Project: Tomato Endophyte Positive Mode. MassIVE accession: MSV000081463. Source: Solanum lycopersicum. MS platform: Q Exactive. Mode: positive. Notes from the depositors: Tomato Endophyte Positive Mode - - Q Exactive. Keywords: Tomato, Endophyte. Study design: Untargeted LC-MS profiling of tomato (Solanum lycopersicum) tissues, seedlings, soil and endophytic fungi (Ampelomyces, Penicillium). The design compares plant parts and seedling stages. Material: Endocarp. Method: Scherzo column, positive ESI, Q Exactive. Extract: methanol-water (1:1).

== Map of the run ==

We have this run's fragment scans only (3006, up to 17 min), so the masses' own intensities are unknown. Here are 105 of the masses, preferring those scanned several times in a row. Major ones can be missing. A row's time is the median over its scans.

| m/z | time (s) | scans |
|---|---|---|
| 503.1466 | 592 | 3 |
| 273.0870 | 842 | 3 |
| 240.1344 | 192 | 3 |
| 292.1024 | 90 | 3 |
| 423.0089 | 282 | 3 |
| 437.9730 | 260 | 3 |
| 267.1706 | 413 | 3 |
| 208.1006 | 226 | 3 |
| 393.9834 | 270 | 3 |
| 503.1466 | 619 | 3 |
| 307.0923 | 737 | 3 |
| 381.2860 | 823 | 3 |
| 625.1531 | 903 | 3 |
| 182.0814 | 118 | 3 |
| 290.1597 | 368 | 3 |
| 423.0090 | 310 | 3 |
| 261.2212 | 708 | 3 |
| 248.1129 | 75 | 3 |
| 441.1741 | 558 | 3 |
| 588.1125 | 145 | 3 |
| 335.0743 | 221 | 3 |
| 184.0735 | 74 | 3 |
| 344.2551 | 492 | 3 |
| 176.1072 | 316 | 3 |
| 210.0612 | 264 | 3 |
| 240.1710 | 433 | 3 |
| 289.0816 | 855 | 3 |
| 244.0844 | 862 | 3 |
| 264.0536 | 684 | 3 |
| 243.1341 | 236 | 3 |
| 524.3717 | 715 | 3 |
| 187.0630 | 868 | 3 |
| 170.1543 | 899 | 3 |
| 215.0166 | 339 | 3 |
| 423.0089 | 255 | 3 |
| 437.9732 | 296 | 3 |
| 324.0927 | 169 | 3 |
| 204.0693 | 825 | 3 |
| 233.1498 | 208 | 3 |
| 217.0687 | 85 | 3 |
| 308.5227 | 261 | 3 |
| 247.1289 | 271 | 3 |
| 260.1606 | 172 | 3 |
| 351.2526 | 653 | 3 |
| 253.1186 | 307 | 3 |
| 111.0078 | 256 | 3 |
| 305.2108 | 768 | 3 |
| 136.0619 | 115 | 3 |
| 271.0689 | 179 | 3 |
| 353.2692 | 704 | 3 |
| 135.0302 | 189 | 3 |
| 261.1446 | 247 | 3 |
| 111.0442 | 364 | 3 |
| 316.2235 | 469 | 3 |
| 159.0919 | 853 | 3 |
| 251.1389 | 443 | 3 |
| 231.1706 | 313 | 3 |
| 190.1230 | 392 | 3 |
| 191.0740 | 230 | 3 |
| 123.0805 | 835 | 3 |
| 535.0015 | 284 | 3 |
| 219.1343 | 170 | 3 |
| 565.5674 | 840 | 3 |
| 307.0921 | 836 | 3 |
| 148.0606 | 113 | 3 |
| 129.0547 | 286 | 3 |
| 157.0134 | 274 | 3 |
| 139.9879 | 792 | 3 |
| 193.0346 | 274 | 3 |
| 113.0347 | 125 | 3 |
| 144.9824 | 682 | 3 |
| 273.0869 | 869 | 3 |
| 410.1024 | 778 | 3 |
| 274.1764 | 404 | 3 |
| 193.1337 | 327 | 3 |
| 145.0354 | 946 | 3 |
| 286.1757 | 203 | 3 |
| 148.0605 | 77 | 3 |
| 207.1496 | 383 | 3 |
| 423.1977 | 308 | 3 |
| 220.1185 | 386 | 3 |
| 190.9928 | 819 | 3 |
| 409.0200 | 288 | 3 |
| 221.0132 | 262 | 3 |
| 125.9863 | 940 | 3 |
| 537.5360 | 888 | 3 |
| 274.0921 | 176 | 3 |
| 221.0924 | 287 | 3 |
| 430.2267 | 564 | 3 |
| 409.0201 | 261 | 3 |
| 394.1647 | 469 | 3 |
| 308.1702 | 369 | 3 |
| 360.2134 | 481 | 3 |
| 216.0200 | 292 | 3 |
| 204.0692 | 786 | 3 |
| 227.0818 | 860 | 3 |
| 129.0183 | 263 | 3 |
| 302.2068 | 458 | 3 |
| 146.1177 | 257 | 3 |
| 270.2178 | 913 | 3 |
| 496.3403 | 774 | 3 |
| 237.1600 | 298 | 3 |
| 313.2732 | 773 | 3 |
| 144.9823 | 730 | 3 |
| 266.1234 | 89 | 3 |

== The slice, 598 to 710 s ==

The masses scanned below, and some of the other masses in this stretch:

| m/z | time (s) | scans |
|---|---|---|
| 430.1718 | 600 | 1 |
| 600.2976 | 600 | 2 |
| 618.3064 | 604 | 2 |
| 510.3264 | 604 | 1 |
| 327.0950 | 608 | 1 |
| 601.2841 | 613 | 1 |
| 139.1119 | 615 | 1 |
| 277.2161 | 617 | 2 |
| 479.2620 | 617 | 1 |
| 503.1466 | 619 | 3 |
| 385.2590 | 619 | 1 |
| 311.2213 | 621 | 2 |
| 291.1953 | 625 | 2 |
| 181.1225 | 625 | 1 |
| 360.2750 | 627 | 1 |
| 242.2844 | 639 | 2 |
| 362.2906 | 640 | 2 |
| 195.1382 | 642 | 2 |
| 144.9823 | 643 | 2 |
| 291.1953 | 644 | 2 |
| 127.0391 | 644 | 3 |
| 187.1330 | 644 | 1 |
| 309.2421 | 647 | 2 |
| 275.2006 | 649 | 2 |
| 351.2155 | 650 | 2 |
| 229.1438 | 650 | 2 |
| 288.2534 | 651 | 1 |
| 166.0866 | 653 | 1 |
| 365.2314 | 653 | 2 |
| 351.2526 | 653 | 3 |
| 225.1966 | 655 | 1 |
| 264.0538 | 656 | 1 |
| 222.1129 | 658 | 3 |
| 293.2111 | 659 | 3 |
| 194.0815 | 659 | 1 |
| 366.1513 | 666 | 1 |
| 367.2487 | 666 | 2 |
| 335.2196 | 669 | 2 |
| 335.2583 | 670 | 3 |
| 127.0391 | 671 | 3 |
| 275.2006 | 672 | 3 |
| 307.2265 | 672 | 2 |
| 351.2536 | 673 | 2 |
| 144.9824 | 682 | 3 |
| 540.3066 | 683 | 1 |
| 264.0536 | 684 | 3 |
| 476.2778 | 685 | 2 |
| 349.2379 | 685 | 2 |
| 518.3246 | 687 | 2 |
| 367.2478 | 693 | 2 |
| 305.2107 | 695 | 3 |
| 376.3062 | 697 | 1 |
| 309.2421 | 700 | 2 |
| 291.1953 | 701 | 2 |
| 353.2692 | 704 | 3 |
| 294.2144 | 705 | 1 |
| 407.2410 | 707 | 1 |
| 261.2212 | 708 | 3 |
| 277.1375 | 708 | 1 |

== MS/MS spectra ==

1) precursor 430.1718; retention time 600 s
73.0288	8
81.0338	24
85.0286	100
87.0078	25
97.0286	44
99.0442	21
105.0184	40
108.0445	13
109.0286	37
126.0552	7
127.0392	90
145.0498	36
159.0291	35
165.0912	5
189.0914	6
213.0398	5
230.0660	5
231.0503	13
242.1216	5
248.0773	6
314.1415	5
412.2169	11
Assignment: Ion C19H28NO10+, likely [M+NH4]+ of C19H24O10; structure open. Estimated probability 0.97.
Assigned peaks: 73.0288 = C3H5O2+; 81.0338 = C5H5O+; 85.0286 = C4H5O2+; 87.0078 = C3H3O3+; 97.0286 = C5H5O2+; 99.0442 = C5H7O2+; 105.0184 = C3H5O4+; 109.0286 = C6H5O2+; 127.0392 = C6H7O3+; 145.0498 = C6H9O4+; 159.0291 = C6H7O5+; 165.0912 = C10H13O2+; 189.0914 = C12H13O2+; 213.0398 = C9H9O6+; 230.0660 = C9H12NO6+; 231.0503 = C9H11O7+; 248.0773 = C9H14NO7+
Structure candidates for C19H24O10 [M+NH4]+, most likely first: C=CCc1ccc(OC2OC(COC(=O)CC(=O)O)C(O)C(O)C2O)c(OC)c1 26%; not listed 74%

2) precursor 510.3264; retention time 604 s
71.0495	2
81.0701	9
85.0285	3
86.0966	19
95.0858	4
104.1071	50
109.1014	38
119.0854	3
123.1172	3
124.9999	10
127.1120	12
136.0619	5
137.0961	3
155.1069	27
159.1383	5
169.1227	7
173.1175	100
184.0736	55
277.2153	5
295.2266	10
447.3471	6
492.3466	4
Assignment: Low-mass fragments fit 173.1175 C9H17O3+, 169.1227 C10H17O2+, 159.1383 C9H19O2+, 155.1069 C9H15O2+, 136.0619 C5H6N5+, 127.1120 C8H15O+, 109.1014 C8H13+, 104.1071 C5H14NO+, 86.0966 C5H12N+, 81.0701 C6H9+.

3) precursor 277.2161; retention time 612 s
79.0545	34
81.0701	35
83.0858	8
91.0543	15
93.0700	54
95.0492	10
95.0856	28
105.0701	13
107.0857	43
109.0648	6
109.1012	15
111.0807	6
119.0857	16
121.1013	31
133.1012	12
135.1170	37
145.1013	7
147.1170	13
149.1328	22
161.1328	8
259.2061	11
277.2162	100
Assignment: Composition C18H29O2+; not identified further. Estimated probability 1.00.
Assigned peaks: 79.0545 = C6H7+; 81.0701 = C6H9+; 83.0858 = C6H11+; 91.0543 = C7H7+; 93.0700 = C7H9+; 95.0492 = C6H7O+; 95.0856 = C7H11+; 105.0701 = C8H9+; 107.0857 = C8H11+; 109.0648 = C7H9O+; 109.1012 = C8H13+; 111.0807 = C7H11O+; 119.0857 = C9H11+; 121.1013 = C9H13+; 133.1012 = C10H13+; 135.1170 = C10H15+; 145.1013 = C11H13+; 147.1170 = C11H15+; 149.1328 = C11H17+; 161.1328 = C12H17+; 259.2061 = C18H27O+ (H2O lost); 277.2162 = C18H29O2+ (precursor)

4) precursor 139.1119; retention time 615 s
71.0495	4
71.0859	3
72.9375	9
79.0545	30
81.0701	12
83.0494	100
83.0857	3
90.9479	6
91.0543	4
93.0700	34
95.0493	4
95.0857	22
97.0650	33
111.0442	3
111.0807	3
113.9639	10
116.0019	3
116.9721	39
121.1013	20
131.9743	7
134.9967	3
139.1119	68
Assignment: Composition C9H15O+; not identified further. Estimated probability 1.00.
Assigned peaks: 79.0545 = C6H7+ (C3H8O lost); 81.0701 = C6H9+ (C3H6O lost); 83.0494 = C5H7O+ (C4H8 lost); 93.0700 = C7H9+ (C2H6O lost); 95.0493 = C6H7O+ (C3H8 lost); 95.0857 = C7H11+ (C2H4O lost); 97.0650 = C6H9O+ (C3H6 lost); 121.1013 = C9H13+ (H2O lost); 139.1119 = C9H15O+ (precursor)

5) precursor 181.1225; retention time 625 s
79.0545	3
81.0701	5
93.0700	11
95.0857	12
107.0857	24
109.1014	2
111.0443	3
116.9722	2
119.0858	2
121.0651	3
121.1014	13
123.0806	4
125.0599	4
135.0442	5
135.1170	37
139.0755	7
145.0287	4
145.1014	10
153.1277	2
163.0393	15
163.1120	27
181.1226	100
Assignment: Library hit: Dihydroactinidiolide; C11H16O2; [M+H]+; CC1(C)CCCC2(C)OC(=O)C=C12.
Assigned peaks: 79.0545 = C6H7+; 81.0701 = C6H9+; 93.0700 = C7H9+ (C4H8O2 lost); 95.0857 = C7H11+ (C4H6O2 lost); 107.0857 = C8H11+ (C3H6O2 lost); 109.1014 = C8H13+ (C3H4O2 lost); 111.0443 = C6H7O2+ (C5H10 lost); 119.0858 = C9H11+ (C2H6O2 lost); 121.0651 = C8H9O+ (C3H8O lost); 121.1014 = C9H13+ (C2H4O2 lost); 123.0806 = C8H11O+ (C3H6O lost); 125.0599 = C7H9O2+ (C4H8 lost); 135.1170 = C10H15+ (CH2O2 lost); 139.0755 = C8H11O2+ (C3H6 lost); 145.1014 = C11H13+ (2 H2O lost); 153.1277 = C10H17O+ (CO lost); 163.1120 = C11H15O+ (H2O lost); 181.1226 = C11H17O2+ (precursor)

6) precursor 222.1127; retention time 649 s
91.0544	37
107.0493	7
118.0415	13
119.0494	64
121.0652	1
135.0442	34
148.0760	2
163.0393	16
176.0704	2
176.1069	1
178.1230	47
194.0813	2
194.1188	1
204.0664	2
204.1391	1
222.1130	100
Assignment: Composition C12H16NO3+; not identified further. Estimated probability 1.00.
Assigned peaks: 91.0544 = C7H7+; 107.0493 = C7H7O+; 118.0415 = C8H6O+•; 119.0494 = C8H7O+; 135.0442 = C8H7O2+ (C4H9NO lost); 163.0393 = C9H7O3+ (C3H9N lost); 178.1230 = C11H16NO+ (CO2 lost); 222.1130 = C12H16NO3+ (precursor)

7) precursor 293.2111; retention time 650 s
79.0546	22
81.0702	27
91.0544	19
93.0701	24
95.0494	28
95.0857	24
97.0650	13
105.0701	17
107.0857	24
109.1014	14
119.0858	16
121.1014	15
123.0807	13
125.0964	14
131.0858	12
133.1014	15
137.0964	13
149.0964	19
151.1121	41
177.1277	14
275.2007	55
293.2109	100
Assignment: Composition C18H29O3+; not identified further. Estimated probability 1.00.
Assigned peaks: 79.0546 = C6H7+; 81.0702 = C6H9+; 91.0544 = C7H7+; 93.0701 = C7H9+; 95.0494 = C6H7O+; 95.0857 = C7H11+; 97.0650 = C6H9O+; 105.0701 = C8H9+; 107.0857 = C8H11+; 109.1014 = C8H13+; 119.0858 = C9H11+; 121.1014 = C9H13+; 123.0807 = C8H11O+; 125.0964 = C8H13O+; 131.0858 = C10H11+; 133.1014 = C10H13+; 137.0964 = C9H13O+; 149.0964 = C10H13O+; 151.1121 = C10H15O+; 177.1277 = C12H17O+; 275.2007 = C18H27O2+ (H2O lost); 293.2109 = C18H29O3+ (precursor)

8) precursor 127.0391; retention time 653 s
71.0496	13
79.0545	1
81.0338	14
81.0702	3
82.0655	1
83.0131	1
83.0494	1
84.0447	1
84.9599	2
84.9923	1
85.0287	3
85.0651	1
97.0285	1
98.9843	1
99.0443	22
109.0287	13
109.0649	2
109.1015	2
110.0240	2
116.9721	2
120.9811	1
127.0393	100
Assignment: Composition C6H7O3+; not identified further. Estimated probability 1.00.
Assigned peaks: 71.0496 = C4H7O+ (C2O2 lost); 81.0338 = C5H5O+ (CH2O2 lost); 83.0131 = C4H3O2+ (C2H4O lost); 83.0494 = C5H7O+ (CO2 lost); 84.9923 = C3HO3+ (C3H6 lost); 85.0287 = C4H5O2+ (C2H2O lost); 97.0285 = C5H5O2+ (CH2O lost); 99.0443 = C5H7O2+ (CO lost); 109.0287 = C6H5O2+ (H2O lost); 127.0393 = C6H7O3+ (precursor)

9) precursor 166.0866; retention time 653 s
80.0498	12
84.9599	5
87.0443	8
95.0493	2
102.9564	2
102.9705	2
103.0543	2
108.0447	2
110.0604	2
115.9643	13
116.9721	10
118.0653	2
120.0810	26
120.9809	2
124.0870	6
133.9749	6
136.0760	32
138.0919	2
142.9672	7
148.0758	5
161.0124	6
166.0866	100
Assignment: Composition C9H12NO2+; not identified further. Estimated probability 0.91.
Assigned peaks: 80.0498 = C5H6N+ (C4H6O2 lost); 87.0443 = C4H7O2+ (C5H5N lost); 95.0493 = C6H7O+ (C3H5NO lost); 103.0543 = C8H7+ (CH5NO2 lost); 108.0447 = C6H6NO+ (C3H6O lost); 110.0604 = C6H8NO+ (C3H4O lost); 118.0653 = C8H8N+ (CH4O2 lost); 120.0810 = C8H10N+ (CH2O2 lost); 136.0760 = C8H10NO+ (CH2O lost); 138.0919 = C8H12NO+ (CO lost); 148.0758 = C9H10NO+ (H2O lost); 166.0866 = C9H12NO2+ (precursor)

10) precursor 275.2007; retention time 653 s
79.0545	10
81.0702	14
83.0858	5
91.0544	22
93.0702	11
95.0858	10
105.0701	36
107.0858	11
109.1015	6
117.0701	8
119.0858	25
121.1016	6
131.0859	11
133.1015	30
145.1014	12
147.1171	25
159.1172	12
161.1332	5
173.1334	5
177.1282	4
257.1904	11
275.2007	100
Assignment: Composition C18H27O2+; not identified further. Estimated probability 1.00.
Assigned peaks: 79.0545 = C6H7+; 81.0702 = C6H9+; 83.0858 = C6H11+; 91.0544 = C7H7+; 93.0702 = C7H9+; 95.0858 = C7H11+; 105.0701 = C8H9+; 107.0858 = C8H11+; 109.1015 = C8H13+; 117.0701 = C9H9+; 119.0858 = C9H11+; 121.1016 = C9H13+; 131.0859 = C10H11+; 133.1015 = C10H13+; 145.1014 = C11H13+; 147.1171 = C11H15+; 159.1172 = C12H15+; 161.1332 = C12H17+; 173.1334 = C13H17+; 177.1282 = C12H17O+ (C6H10O lost); 257.1904 = C18H25O+ (H2O lost); 275.2007 = C18H27O2+ (precursor)

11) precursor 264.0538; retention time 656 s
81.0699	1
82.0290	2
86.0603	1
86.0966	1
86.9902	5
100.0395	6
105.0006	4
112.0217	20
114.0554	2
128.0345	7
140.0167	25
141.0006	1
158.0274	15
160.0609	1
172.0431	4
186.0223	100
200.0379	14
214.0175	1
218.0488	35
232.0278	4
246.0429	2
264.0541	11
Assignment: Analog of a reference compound (O=C(O)CCC(NC(CCS)C(=O)O)C(=O)O); mass difference -2.0157, -H2. 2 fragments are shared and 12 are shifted. Formula C9H13NO6S, [M+H]+. The scaffold is a hypothesis.
Assigned peaks: 82.0290 = C4H4NO+; 86.9902 = C3H3OS+; 100.0395 = C4H6NO2+; 112.0217 = C5H6NS+; 128.0345 = C5H6NO3+; 140.0167 = C6H6NOS+; 158.0274 = C6H8NO2S+; 160.0609 = C6H10NO4+; 186.0223 = C7H8NO3S+ (C2H6O3 lost); 200.0379 = C8H10NO3S+ (CH2O2 + H2O lost); 214.0175 = C8H8NO4S+; 218.0488 = C8H12NO4S+ (CH2O2 lost); 246.0429 = C9H12NO5S+ (H2O lost); 264.0541 = C9H14NO6S+ (precursor)

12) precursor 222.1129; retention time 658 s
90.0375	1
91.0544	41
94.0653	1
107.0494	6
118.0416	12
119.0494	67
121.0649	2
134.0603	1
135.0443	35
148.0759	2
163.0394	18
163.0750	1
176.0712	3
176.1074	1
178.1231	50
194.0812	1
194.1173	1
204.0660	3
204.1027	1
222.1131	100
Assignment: Composition C12H16NO3+; not identified further. Estimated probability 1.00.
Assigned peaks: 91.0544 = C7H7+; 107.0494 = C7H7O+; 118.0416 = C8H6O+•; 119.0494 = C8H7O+; 135.0443 = C8H7O2+ (C4H9NO lost); 163.0394 = C9H7O3+ (C3H9N lost); 178.1231 = C11H16NO+ (CO2 lost); 222.1131 = C12H16NO3+ (precursor)

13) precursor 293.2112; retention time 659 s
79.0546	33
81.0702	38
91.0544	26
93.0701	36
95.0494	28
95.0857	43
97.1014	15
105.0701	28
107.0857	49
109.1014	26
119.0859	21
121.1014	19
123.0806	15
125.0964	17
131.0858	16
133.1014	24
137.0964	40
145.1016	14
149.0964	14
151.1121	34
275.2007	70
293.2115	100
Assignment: Composition C18H29O3+; not identified further. Estimated probability 1.00.
Assigned peaks: 79.0546 = C6H7+; 81.0702 = C6H9+; 91.0544 = C7H7+; 93.0701 = C7H9+; 95.0494 = C6H7O+; 95.0857 = C7H11+; 97.1014 = C7H13+; 105.0701 = C8H9+; 107.0857 = C8H11+; 109.1014 = C8H13+; 119.0859 = C9H11+; 121.1014 = C9H13+; 123.0806 = C8H11O+; 125.0964 = C8H13O+; 131.0858 = C10H11+; 133.1014 = C10H13+; 137.0964 = C9H13O+; 145.1016 = C11H13+; 149.0964 = C10H13O+; 151.1121 = C10H15O+; 275.2007 = C18H27O2+ (H2O lost); 293.2115 = C18H29O3+ (precursor)

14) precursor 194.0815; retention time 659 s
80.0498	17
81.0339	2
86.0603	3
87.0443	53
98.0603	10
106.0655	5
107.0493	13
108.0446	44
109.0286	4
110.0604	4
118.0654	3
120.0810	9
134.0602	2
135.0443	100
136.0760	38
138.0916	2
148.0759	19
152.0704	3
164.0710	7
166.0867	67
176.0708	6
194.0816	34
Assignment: Composition C10H12NO3+; not identified further. Estimated probability 0.99.
Assigned peaks: 80.0498 = C5H6N+; 87.0443 = C4H7O2+; 98.0603 = C5H8NO+ (C5H4O2 lost); 106.0655 = C7H8N+ (C3H4O3 lost); 107.0493 = C7H7O+ (C3H5NO2 lost); 108.0446 = C6H6NO+ (C4H6O2 lost); 120.0810 = C8H10N+ (C2H2O3 lost); 135.0443 = C8H7O2+ (C2H5NO lost); 136.0760 = C8H10NO+ (C2H2O2 lost); 148.0759 = C9H10NO+ (CH2O2 lost); 164.0710 = C9H10NO2+ (CH2O lost); 166.0867 = C9H12NO2+ (CO lost); 176.0708 = C10H10NO2+ (H2O lost); 194.0816 = C10H12NO3+ (precursor)

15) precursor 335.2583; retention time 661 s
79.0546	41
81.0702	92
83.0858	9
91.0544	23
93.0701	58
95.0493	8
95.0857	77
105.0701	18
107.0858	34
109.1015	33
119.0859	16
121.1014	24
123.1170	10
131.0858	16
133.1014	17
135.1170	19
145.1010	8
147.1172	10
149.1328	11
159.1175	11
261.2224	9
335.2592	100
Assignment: Composition C21H35O3+; not identified further. Estimated probability 1.00.
Assigned peaks: 79.0546 = C6H7+; 81.0702 = C6H9+; 83.0858 = C6H11+; 91.0544 = C7H7+; 93.0701 = C7H9+; 95.0493 = C6H7O+; 95.0857 = C7H11+; 105.0701 = C8H9+; 107.0858 = C8H11+; 109.1015 = C8H13+; 119.0859 = C9H11+; 121.1014 = C9H13+; 123.1170 = C9H15+; 131.0858 = C10H11+; 133.1014 = C10H13+; 135.1170 = C10H15+; 145.1010 = C11H13+; 147.1172 = C11H15+; 149.1328 = C11H17+; 159.1175 = C12H15+; 261.2224 = C18H29O+ (C3H6O2 lost); 335.2592 = C21H35O3+ (precursor)

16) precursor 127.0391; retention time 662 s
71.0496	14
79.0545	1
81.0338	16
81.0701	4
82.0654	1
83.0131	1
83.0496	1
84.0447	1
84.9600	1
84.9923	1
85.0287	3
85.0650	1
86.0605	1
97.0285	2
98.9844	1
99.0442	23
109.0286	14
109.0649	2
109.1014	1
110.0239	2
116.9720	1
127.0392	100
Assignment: Composition C6H7O3+; not identified further. Estimated probability 1.00.
Assigned peaks: 71.0496 = C4H7O+ (C2O2 lost); 81.0338 = C5H5O+ (CH2O2 lost); 83.0131 = C4H3O2+ (C2H4O lost); 83.0496 = C5H7O+ (CO2 lost); 84.9923 = C3HO3+ (C3H6 lost); 85.0287 = C4H5O2+ (C2H2O lost); 97.0285 = C5H5O2+ (CH2O lost); 99.0442 = C5H7O2+ (CO lost); 109.0286 = C6H5O2+ (H2O lost); 127.0392 = C6H7O3+ (precursor)

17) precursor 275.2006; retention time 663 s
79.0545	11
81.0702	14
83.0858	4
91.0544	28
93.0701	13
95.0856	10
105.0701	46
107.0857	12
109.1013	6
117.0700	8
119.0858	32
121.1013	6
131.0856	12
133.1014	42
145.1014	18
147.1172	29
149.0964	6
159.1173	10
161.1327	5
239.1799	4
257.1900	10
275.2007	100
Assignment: Composition C18H27O2+; not identified further. Estimated probability 1.00.
Assigned peaks: 79.0545 = C6H7+; 81.0702 = C6H9+; 83.0858 = C6H11+; 91.0544 = C7H7+; 93.0701 = C7H9+; 95.0856 = C7H11+; 105.0701 = C8H9+; 107.0857 = C8H11+; 109.1013 = C8H13+; 117.0700 = C9H9+; 119.0858 = C9H11+; 121.1013 = C9H13+; 131.0856 = C10H11+; 133.1014 = C10H13+; 145.1014 = C11H13+; 147.1172 = C11H15+; 149.0964 = C10H13O+; 159.1173 = C12H15+; 161.1327 = C12H17+; 239.1799 = C18H23+ (2 H2O lost); 257.1900 = C18H25O+ (H2O lost); 275.2007 = C18H27O2+ (precursor)

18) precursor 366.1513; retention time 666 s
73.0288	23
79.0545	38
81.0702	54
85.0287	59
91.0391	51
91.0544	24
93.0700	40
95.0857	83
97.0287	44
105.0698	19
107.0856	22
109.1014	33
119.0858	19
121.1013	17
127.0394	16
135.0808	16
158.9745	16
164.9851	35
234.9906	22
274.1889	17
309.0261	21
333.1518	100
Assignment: Low-mass fragments fit 135.0808 C9H11O+, 127.0394 C6H7O3+, 121.1013 C9H13+, 119.0858 C9H11+, 109.1014 C8H13+, 107.0856 C8H11+, 105.0698 C8H9+, 97.0287 C5H5O2+, 95.0857 C7H11+, 93.0700 C7H9+, 91.0544 C7H7+, 91.0391 C3H7O3+, 85.0287 C4H5O2+, 81.0702 C6H9+, 79.0545 C6H7+, 73.0288 C3H5O2+. Candidate ion formulas, none certain: C22H21FNO3+ 0.34.

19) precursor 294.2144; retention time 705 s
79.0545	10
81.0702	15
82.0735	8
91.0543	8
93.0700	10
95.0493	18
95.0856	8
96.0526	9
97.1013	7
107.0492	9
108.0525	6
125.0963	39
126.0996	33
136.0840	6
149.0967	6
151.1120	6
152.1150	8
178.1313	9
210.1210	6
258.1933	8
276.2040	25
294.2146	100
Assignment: Composition C18H29O3+; not identified further. What was isolated is the M+1 isotope of that ion. Estimated probability 0.98.

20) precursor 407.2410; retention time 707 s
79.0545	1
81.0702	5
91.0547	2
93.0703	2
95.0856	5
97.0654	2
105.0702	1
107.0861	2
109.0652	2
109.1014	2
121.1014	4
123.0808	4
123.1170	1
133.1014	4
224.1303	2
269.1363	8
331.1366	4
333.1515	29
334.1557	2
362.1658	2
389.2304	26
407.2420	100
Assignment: Ion formula probably C21H36NaO6+. Estimated probability 0.80.
Assigned peaks: 79.0545 = C6H7+; 81.0702 = C6H9+; 91.0547 = C7H7+; 93.0703 = C7H9+; 95.0856 = C7H11+; 97.0654 = C6H9O+; 105.0702 = C8H9+; 107.0861 = C8H11+; 109.0652 = C7H9O+; 109.1014 = C8H13+; 121.1014 = C9H13+; 123.0808 = C8H11O+; 123.1170 = C9H15+; 133.1014 = C10H13+; 269.1363 = C12H22NaO5+; 389.2304 = C21H34NaO5+ (H2O lost); 407.2420 = C21H36NaO6+ (precursor)

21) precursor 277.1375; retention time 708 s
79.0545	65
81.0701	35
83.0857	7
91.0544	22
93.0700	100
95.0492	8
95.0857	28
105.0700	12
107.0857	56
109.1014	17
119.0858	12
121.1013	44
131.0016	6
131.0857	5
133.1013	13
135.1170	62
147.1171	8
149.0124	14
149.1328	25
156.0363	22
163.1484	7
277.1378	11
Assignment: Low-mass fragments fit 163.1484 C12H19+, 149.1328 C11H17+, 147.1171 C11H15+, 135.1170 C10H15+, 133.1013 C10H13+, 121.1013 C9H13+, 119.0858 C9H11+, 109.1014 C8H13+, 107.0857 C8H11+, 105.0700 C8H9+, 95.0857 C7H11+, 95.0492 C6H7O+, 93.0700 C7H9+, 91.0544 C7H7+, 83.0857 C6H11+, 81.0701 C6H9+, 79.0545 C6H7+. Candidate ion formulas, none certain: C15H21N2OS+ 0.39.

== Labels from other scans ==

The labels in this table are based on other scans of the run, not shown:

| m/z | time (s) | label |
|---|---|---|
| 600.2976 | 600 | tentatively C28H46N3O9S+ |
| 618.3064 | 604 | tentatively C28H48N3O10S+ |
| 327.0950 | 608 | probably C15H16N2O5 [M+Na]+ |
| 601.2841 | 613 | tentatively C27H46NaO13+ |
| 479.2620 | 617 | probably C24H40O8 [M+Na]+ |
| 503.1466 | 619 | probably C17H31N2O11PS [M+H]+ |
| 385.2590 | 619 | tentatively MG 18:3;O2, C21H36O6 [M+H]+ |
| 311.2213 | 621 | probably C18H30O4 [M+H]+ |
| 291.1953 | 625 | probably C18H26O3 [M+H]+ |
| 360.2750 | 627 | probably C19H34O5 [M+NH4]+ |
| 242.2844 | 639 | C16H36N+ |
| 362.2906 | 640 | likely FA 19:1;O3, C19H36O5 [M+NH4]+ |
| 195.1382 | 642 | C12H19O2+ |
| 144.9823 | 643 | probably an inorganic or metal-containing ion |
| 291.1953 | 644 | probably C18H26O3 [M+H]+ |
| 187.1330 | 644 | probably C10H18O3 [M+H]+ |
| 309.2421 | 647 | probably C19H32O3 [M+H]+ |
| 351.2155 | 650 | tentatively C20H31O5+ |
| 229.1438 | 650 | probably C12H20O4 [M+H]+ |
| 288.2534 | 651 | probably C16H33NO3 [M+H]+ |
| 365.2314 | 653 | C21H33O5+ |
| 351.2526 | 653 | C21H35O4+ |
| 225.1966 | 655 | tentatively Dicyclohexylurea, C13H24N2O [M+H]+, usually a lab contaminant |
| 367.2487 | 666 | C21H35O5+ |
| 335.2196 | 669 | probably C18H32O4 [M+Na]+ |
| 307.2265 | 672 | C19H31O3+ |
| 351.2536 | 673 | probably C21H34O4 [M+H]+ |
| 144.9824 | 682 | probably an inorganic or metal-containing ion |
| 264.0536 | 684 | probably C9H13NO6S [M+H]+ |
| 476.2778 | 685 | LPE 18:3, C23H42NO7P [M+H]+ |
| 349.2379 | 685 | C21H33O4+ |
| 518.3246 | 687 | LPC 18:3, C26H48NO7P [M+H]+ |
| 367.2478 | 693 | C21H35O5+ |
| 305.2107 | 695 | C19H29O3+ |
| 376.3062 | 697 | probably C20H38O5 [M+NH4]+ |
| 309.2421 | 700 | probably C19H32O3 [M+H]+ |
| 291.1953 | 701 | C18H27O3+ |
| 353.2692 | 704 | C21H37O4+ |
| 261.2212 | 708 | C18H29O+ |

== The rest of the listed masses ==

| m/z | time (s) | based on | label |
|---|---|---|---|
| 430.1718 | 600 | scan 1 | probably C19H24O10 [M+NH4]+ |
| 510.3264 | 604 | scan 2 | unlabelled |
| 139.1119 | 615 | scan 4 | C9H15O+ |
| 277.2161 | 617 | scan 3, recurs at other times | C18H29O2+ (perhaps background, or a peak's tail) |
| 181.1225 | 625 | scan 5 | putatively Dihydroactinidiolide, C11H16O2 [M+H]+ |
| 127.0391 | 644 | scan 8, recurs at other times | C6H7O3+ (perhaps background, or a peak's tail) |
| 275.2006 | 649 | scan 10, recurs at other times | C18H27O2+ (perhaps background, or a peak's tail) |
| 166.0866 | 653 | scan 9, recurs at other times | C9H12NO2+ (perhaps background, or a peak's tail) |
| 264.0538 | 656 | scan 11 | probably C9H13NO6S [M+H]+ |
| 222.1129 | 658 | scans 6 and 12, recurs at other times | C12H16NO3+ (perhaps background, or a peak's tail) |
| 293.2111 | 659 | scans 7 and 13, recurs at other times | C18H29O3+ (perhaps background, or a peak's tail) |
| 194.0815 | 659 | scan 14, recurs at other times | C10H12NO3+ (perhaps background, or a peak's tail) |
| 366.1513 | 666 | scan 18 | unlabelled |
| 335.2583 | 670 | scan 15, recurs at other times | C21H35O3+ (perhaps background, or a peak's tail) |
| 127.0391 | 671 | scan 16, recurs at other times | C6H7O3+ (perhaps background, or a peak's tail) |
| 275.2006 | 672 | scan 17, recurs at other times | C18H27O2+ (perhaps background, or a peak's tail) |
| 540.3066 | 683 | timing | probably [M+Na]+ of the molecule that gives 518.3246 (LPC 18:3) |
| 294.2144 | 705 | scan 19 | perhaps an isotope peak of C18H29O3+ |
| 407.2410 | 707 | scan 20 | tentatively C21H36NaO6+ |
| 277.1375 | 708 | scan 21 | unlabelled |

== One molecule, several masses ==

- At 687 s, 2 masses probably come from one molecule, LPC 18:3 (C26H48NO7P): 518.3246 [M+H]+ and 540.3066 [M+Na]+.